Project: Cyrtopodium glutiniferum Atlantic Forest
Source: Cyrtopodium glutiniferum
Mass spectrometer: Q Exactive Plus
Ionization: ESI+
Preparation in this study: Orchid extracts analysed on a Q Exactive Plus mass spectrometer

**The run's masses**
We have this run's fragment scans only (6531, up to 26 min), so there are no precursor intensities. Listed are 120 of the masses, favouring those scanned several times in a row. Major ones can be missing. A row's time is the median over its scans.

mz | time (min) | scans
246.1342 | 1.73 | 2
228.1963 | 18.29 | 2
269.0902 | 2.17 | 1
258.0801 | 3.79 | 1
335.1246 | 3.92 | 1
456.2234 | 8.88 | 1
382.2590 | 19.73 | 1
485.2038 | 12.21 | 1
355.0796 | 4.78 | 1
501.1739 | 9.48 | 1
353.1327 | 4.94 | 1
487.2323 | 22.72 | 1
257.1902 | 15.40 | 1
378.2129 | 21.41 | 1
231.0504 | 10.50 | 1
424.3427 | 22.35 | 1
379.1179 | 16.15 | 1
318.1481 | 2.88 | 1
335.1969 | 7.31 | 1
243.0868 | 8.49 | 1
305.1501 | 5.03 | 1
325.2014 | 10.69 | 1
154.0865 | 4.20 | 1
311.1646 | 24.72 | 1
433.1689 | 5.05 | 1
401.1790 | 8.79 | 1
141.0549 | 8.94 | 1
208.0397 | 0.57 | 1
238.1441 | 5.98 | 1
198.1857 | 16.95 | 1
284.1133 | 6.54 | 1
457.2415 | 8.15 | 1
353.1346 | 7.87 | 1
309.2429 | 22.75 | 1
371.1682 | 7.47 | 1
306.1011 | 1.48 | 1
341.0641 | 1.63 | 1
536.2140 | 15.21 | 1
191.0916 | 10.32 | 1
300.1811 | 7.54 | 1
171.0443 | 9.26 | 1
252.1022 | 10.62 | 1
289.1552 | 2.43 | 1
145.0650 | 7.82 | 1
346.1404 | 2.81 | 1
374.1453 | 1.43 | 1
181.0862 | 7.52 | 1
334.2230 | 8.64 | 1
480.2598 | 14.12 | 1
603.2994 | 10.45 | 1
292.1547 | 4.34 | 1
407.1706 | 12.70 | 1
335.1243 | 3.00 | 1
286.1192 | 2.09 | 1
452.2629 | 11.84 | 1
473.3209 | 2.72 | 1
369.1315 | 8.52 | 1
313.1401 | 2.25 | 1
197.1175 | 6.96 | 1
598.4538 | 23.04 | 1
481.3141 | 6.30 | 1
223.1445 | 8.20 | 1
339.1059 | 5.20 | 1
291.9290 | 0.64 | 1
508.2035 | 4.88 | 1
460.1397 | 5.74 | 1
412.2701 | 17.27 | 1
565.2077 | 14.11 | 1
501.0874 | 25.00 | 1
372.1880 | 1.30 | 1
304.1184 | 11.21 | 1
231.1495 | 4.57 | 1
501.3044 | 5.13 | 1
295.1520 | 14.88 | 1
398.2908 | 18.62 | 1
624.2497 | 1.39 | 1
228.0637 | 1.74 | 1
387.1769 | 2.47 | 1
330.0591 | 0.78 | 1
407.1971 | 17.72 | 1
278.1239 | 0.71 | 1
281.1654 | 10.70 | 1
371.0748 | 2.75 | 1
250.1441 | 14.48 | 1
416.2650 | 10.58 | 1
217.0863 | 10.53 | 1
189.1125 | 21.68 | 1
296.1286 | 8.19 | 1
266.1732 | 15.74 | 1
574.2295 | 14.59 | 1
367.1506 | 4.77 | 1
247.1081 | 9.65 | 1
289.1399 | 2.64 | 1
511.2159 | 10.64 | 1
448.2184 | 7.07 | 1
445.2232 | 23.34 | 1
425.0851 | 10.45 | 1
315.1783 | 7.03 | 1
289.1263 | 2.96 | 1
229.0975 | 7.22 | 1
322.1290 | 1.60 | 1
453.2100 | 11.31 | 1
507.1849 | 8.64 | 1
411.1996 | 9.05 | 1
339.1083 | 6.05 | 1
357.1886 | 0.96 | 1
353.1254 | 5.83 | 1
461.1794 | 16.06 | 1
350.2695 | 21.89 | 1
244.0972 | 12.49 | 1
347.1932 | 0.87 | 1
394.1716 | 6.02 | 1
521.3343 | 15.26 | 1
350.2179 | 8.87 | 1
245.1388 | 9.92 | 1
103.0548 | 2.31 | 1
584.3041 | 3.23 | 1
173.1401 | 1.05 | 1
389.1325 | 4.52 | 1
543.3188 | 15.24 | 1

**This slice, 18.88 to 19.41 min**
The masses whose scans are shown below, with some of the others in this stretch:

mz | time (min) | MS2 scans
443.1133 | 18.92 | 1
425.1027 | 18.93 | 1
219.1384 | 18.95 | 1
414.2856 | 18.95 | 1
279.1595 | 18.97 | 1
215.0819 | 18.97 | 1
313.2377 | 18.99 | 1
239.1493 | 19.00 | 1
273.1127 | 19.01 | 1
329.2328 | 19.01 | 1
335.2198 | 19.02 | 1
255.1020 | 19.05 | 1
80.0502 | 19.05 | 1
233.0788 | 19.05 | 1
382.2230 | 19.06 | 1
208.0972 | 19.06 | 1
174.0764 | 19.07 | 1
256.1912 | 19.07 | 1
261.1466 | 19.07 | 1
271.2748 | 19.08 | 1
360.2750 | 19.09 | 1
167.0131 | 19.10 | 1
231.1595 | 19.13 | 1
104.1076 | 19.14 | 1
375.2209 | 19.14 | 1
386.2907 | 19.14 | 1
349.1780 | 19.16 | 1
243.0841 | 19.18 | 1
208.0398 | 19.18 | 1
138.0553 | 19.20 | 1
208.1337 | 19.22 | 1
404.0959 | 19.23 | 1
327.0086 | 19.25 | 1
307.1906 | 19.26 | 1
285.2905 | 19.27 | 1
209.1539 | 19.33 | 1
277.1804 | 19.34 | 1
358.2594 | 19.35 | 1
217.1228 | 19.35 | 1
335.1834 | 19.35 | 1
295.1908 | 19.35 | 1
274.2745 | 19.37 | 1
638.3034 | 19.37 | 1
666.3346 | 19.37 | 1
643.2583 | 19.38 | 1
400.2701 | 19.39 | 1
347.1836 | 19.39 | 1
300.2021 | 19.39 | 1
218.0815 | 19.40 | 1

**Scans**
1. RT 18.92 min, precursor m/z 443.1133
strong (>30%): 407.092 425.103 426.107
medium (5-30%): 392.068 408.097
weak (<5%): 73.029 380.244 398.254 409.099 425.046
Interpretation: Neutral losses: H2O to 425.103, 2 H2O to 407.092. Fragments: 425.103 C26H17O6+, 407.092 C26H15O5+, 73.029 C3H5O2+. Likely formula C26H18O7 ([M+H]+, ion C26H19O7+). Estimated probability 0.77.

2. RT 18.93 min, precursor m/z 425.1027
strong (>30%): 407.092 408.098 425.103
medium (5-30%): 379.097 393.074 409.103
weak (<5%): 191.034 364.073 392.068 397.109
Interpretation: Comes out with scan 1, and together they fit one molecule, C26H18O7, as [M+H]+ there and [M+H-H2O]+ here. So this ion is probably C26H17O6+.

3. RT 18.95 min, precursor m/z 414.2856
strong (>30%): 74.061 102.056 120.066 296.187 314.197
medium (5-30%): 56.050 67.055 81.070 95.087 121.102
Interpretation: Likely formula C22H39NO6 ([M+H]+, ion C22H40NO6+). Estimated probability 0.95.

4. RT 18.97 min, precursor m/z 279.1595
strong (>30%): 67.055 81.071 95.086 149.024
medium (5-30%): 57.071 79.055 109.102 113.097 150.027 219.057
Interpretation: Fragment formulas: 149.024 C8H5O3+, 81.071 C6H9+. Likely formula C16H22O4 ([M+H]+, ion C16H23O4+). Estimated probability 0.90.

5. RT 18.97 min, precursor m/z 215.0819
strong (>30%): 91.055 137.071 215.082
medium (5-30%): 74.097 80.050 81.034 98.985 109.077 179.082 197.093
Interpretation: Assigned product ions: 91.055 C7H7+, 81.034 C5H5O+, 80.050 C5H6N+. The ion is C12H11N2O2+.

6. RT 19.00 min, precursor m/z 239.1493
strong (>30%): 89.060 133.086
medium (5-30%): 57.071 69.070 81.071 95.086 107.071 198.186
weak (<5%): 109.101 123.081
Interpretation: Fragments: 133.086 C6H13O3+, 89.060 C4H9O2+. Likely pentaethylene glycol, OCCOCCOCCOCCOCCO (C10H22O6, [M+H]+). Estimated probability 0.75.
Chance of each structure for C10H22O6 [M+H]+:
pentaethylene glycol, OCCOCCOCCOCCOCCO: 0.75
something else: 0.25

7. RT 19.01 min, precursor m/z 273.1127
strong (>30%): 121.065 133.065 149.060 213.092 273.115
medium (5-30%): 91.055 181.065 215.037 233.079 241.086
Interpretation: Neutral losses: CH4O to 241.086, C2H4O2 to 213.092. Fragments with one fitting formula: 133.065 C9H9O+, 121.065 C8H9O+, 91.055 C7H7+. Ranked ion formulas (unconfirmed): C16H17O4+, score 0.88. Top candidate: [M+H]+ of C16H16O4. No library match.

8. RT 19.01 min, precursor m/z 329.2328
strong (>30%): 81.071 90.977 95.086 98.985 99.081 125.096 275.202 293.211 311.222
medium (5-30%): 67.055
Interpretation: Neutral losses: H2O to 311.222, 3 H2O to 275.202. The ion is C18H33O5+. Estimated probability 0.98.

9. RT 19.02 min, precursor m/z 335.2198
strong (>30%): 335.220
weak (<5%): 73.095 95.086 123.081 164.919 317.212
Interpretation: Likely formula C18H32O4 ([M+Na]+, ion C18H32NaO4+).

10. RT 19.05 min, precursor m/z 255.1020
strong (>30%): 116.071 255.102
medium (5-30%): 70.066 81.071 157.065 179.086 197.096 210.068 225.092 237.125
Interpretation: Neutral losses: CH2O to 225.092. Fragments with one fitting formula: 116.071 C5H10NO2+, 81.071 C6H9+, 70.066 C4H8N+. Formula: undetermined. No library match.

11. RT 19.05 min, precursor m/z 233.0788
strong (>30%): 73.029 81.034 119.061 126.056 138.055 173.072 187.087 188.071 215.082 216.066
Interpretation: Fragments with one fitting formula: 138.055 C7H8NO2+, 126.056 C6H8NO2+, 81.034 C5H5O+, 73.029 C3H5O2+. Formula: undetermined. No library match.

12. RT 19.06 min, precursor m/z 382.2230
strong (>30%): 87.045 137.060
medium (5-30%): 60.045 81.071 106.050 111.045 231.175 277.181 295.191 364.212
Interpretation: Peaks explained: 295.191 C17H27O4+, 277.181 C17H25O3+, 137.060 C8H9O2+, 106.050 C3H8NO3+, 87.045 C4H7O2+, 60.045 C2H6NO+. The ion is C20H32NO6+. Estimated probability 0.99.

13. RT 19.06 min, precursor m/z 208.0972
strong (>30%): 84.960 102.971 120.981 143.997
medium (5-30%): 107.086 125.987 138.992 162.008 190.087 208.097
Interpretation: Tentative composition C11H14NO3+. This spectrum alone may not be enough to confirm it. Some main peaks are unassigned, so the spectrum may be mixed.

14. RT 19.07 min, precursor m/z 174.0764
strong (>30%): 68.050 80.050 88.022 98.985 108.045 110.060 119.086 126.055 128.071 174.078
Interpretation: Neutral losses: CH2O2 to 128.071, CH2O2 + H2O to 110.060. Tentative composition C7H12NO4+. Estimated probability 0.76.

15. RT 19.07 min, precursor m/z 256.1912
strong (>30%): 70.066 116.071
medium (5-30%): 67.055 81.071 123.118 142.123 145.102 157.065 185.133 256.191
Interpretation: Likely formula C14H25NO3 ([M+H]+, ion C14H26NO3+). Estimated probability 0.87.

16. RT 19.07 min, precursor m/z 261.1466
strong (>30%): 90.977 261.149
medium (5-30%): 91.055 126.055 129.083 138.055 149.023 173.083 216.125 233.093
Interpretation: The ion is C14H22NaO3+. This ion alone may not settle the call.

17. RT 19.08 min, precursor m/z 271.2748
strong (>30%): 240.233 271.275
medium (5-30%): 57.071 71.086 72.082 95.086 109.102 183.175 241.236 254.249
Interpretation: Neutral losses: NH3 to 254.249, CH5N to 240.233. Tentatively N-[3-(methylamino)propyl]dodecanamide, CCCCCCCCCCCC(=O)NCCCNC or a related isomer (C16H34N2O, [M+H]+). Estimated probability 0.64.

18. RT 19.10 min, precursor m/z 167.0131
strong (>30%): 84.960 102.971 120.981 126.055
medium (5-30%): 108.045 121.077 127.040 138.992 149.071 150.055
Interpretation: Reads as calcium adduct ion (CaC5H7N2O2+). Estimated probability 0.65.

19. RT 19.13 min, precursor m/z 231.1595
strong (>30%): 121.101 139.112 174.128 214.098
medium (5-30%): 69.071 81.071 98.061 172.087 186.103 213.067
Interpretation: Tentative composition C12H23O4+. Some main peaks are unassigned, so the spectrum may be mixed.

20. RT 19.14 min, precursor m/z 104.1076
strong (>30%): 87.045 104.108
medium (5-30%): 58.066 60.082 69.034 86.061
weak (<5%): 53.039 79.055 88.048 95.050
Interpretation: Neutral losses: C2H6O to 58.066. The ion is C5H14NO+.

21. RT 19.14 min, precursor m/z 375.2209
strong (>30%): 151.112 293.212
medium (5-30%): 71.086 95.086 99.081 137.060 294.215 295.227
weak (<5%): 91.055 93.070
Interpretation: Fragments with one fitting formula: 151.112 C10H15O+, 137.060 C8H9O2+, 99.081 C6H11O+, 95.086 C7H11+. Ranked ion formulas (unconfirmed): C19H35O5S+, score 0.21. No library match.

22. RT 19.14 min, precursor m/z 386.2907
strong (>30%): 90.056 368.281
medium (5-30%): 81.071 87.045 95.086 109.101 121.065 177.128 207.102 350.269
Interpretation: Neutral losses: H2O to 368.281. Tentatively the lipid FA 18:1;O2 amide of alanine (C21H39NO5, [M+H]+). Estimated probability 0.58.

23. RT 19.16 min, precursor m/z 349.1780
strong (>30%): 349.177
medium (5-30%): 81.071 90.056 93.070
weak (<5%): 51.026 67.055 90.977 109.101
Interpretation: Fragments with one fitting formula: 109.101 C8H13+, 93.070 C7H9+, 90.056 C3H8NO2+, 81.071 C6H9+, 67.055 C5H7+. Formula: undetermined. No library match.

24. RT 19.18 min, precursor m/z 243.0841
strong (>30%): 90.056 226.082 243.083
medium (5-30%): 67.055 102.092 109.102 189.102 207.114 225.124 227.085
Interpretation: Fragments with one fitting formula: 90.056 C3H8NO2+. Formula: undetermined. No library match.

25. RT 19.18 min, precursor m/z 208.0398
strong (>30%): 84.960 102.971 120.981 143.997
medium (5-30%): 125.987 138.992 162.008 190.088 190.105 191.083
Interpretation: Reads as calcium adduct ion (CaC7H10N3O2+). Estimated probability 0.80.

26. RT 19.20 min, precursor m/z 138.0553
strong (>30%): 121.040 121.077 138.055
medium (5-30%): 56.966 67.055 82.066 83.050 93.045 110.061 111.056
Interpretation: Neutral losses: CO to 110.061. Tentative composition C7H8NO2+. Some main peaks are unassigned, so the spectrum may be mixed.

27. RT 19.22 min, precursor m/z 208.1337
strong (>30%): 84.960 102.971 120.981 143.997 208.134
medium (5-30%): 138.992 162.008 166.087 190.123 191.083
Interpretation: Neutral losses: C3H6 to 166.087. Tentative composition C12H18NO2+. This spectrum alone may not be enough to confirm it. Some main peaks are unassigned, so the spectrum may be mixed.

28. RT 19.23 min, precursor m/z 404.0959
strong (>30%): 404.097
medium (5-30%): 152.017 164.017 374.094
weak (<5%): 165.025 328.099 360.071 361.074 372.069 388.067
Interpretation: Tentative composition C23H18NO4S+. Estimated probability 0.56.

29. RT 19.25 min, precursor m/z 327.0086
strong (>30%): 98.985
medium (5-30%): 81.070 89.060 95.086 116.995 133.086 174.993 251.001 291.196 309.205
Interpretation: Fragments: 95.086 C7H11+, 81.070 C6H9+. Tentative composition C9H19Cl3O4P+.

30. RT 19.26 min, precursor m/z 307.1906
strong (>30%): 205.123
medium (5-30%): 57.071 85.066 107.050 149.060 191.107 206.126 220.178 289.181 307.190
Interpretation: Peaks explained: 289.181 C18H25O3+, 205.123 C13H17O2+. The ion is C18H27O4+. Estimated probability 0.99.

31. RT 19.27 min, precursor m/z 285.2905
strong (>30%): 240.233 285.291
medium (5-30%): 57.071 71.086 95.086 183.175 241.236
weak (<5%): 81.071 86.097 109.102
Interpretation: Neutral losses: C2H7N to 240.233. [M+H]+ of C17H36N2O; probably N-[3-(Dimethylamino)propyl]dodecanamide, CCCCCCCCCCCC(=O)NCCCN(C)C or a near isomer. Estimated probability 0.89. Likely class: Fatty Acyls.

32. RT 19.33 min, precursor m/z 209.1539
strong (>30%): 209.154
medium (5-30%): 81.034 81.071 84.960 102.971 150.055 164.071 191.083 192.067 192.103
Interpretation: Fragments with one fitting formula: 81.071 C6H9+, 81.034 C5H5O+. Formula: undetermined. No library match.

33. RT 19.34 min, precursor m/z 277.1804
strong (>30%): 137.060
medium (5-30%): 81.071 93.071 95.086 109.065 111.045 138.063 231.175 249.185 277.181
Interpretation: The ion is C17H25O3+. Estimated probability 1.00.

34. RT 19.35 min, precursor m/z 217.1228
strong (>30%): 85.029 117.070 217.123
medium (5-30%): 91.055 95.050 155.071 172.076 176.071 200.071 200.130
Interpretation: Assigned product ions: 117.070 C9H9+, 95.050 C6H7O+, 91.055 C7H7+, 85.029 C4H5O2+. Likely formula C14H16O2 ([M+H]+, ion C14H17O2+). Estimated probability 0.81.
Chance of each structure for C14H16O2 [M+H]+:
6-methyl-2-(2-phenylethyl)-2,3-dihydropyran-4-one, CC1=CC(=O)CC(CCc2ccccc2)O1: 0.10
8-phenyloct-7-ene-2,4-dione, CC(=O)CC(=O)CCC=Cc1ccccc1: 0.06
something else: 0.84

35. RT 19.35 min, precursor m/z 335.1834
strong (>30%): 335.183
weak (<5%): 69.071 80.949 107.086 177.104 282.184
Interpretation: Tentative composition C17H28NaO5+. This ion alone may not settle the call. Estimated probability 0.88.

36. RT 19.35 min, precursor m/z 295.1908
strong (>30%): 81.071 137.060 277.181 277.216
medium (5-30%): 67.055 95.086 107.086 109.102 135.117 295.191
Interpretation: The ion is C17H27O4+. Estimated probability 0.99.

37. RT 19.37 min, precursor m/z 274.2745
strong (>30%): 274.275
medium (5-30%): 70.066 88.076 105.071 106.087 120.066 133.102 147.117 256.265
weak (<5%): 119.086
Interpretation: The ion is C16H36NO2+. Estimated probability 1.00.

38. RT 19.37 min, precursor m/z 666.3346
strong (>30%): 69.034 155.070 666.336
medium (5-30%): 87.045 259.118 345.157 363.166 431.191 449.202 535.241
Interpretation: Fragment formulas: 155.070 C8H11O3+, 69.034 C4H5O+. Likely formula C30H48O15 ([M+NH4]+, ion C30H52NO15+). Estimated probability 0.91.
Chance of each structure for C30H48O15 [M+NH4]+:
CCOC(=O)CC(C)OC(=O)CC(C)OC(=O)CC(C)OC(=O)CC(C)OC(=O)CC(C)OC(=O)CC(C)OC(=O)CC(C)O (in silico): 0.22
something else: 0.78

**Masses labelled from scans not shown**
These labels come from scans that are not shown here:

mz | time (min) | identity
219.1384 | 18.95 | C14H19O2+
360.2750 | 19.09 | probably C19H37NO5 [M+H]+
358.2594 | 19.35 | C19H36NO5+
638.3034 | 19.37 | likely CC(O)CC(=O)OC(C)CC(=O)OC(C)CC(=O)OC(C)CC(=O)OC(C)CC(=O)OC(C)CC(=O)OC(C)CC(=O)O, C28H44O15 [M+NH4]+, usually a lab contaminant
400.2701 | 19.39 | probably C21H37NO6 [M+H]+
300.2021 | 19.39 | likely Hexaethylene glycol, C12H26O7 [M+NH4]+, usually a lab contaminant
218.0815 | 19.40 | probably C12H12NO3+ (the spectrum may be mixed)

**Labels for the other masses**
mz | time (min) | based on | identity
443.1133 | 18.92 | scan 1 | probably C26H18O7 [M+H]+
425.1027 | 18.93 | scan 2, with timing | probably [M+H-H2O]+ of the molecule that gives 443.1133 (C26H18O7)
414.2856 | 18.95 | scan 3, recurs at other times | probably C22H39NO6 [M+H]+ (perhaps background, or a peak's tail)
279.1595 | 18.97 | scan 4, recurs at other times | probably C16H22O4 [M+H]+ (perhaps background, or a peak's tail)
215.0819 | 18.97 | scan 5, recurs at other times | probably C12H11N2O2+ (perhaps background, or a peak's tail)
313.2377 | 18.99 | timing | probably [M+H]+ of the molecule that gives 335.2198 (C18H32O4)
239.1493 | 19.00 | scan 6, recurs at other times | likely pentaethylene glycol, C10H22O6 [M+H]+, usually a lab contaminant (perhaps background, or a peak's tail)
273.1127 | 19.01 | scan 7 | no label
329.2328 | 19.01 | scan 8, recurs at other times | C18H33O5+ (perhaps background, or a peak's tail)
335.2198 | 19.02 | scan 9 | probably C18H32O4 [M+Na]+
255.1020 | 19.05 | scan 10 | no label
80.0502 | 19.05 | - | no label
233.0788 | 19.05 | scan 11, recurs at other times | no label (perhaps background, or a peak's tail)
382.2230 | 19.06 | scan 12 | C20H32NO6+
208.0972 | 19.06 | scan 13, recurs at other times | tentatively C11H14NO3+ (the spectrum may be mixed) (perhaps background, or a peak's tail)
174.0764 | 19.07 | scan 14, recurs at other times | tentatively C7H12NO4+ (perhaps background, or a peak's tail)
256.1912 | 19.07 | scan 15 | probably C14H25NO3 [M+H]+
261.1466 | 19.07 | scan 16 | probably C14H22NaO3+
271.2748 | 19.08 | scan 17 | tentatively N-[3-(methylamino)propyl]dodecanamide or an isomer, C16H34N2O [M+H]+, usually a lab contaminant
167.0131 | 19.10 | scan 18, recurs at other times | probably a calcium adduct ion (perhaps background, or a peak's tail)
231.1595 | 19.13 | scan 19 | tentatively C12H23O4+ (the spectrum may be mixed)
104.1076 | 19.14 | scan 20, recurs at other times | probably C5H14NO+ (perhaps background, or a peak's tail)
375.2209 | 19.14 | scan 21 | no label
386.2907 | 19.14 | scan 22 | tentatively FA 18:1;O2 amide of alanine, C21H39NO5 [M+H]+
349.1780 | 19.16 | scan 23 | no label
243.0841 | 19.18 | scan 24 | no label
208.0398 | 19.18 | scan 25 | probably a calcium adduct ion
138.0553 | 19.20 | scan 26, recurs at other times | tentatively C7H8NO2+ (the spectrum may be mixed) (perhaps background, or a peak's tail)
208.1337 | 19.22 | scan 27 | tentatively C12H18NO2+ (the spectrum may be mixed)
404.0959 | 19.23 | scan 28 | tentatively C23H18NO4S+
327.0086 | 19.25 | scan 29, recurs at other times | tentatively C9H19Cl3O4P+ (perhaps background, or a peak's tail)
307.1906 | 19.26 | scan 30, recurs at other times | C18H27O4+ (perhaps background, or a peak's tail)
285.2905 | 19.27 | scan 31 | likely N-[3-(Dimethylamino)propyl]dodecanamide or an isomer, C17H36N2O [M+H]+, usually a lab contaminant
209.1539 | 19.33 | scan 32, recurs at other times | no label (perhaps background, or a peak's tail)
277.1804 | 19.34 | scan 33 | C17H25O3+
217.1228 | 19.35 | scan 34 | probably C14H16O2 [M+H]+
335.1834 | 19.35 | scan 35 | tentatively C17H28NaO5+
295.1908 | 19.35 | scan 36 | C17H27O4+
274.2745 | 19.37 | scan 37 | C16H36NO2+
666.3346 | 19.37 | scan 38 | probably C30H48O15 [M+NH4]+
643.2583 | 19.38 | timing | probably [M+Na]+ of the molecule that gives 638.3034 (C28H44O15), usually a lab contaminant
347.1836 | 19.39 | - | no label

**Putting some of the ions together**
- At 18.92 min, 2 masses probably come from one molecule, C26H18O7: 443.1133 [M+H]+ and 425.1027 [M+H-H2O]+.
- At 19.02 min, 2 masses probably come from one molecule, C18H32O4: 335.2198 [M+Na]+ and 313.2377 [M+H]+.
- At 19.37 min, 2 masses probably come from one molecule, likely CC(O)CC(=O)OC(C)CC(=O)OC(C)CC(=O)OC(C)CC(=O)OC(C)CC(=O)OC(C)CC(=O)OC(C)CC(=O)O (C28H44O15), usually a lab contaminant: 638.3034 [M+NH4]+ and 643.2583 [M+Na]+.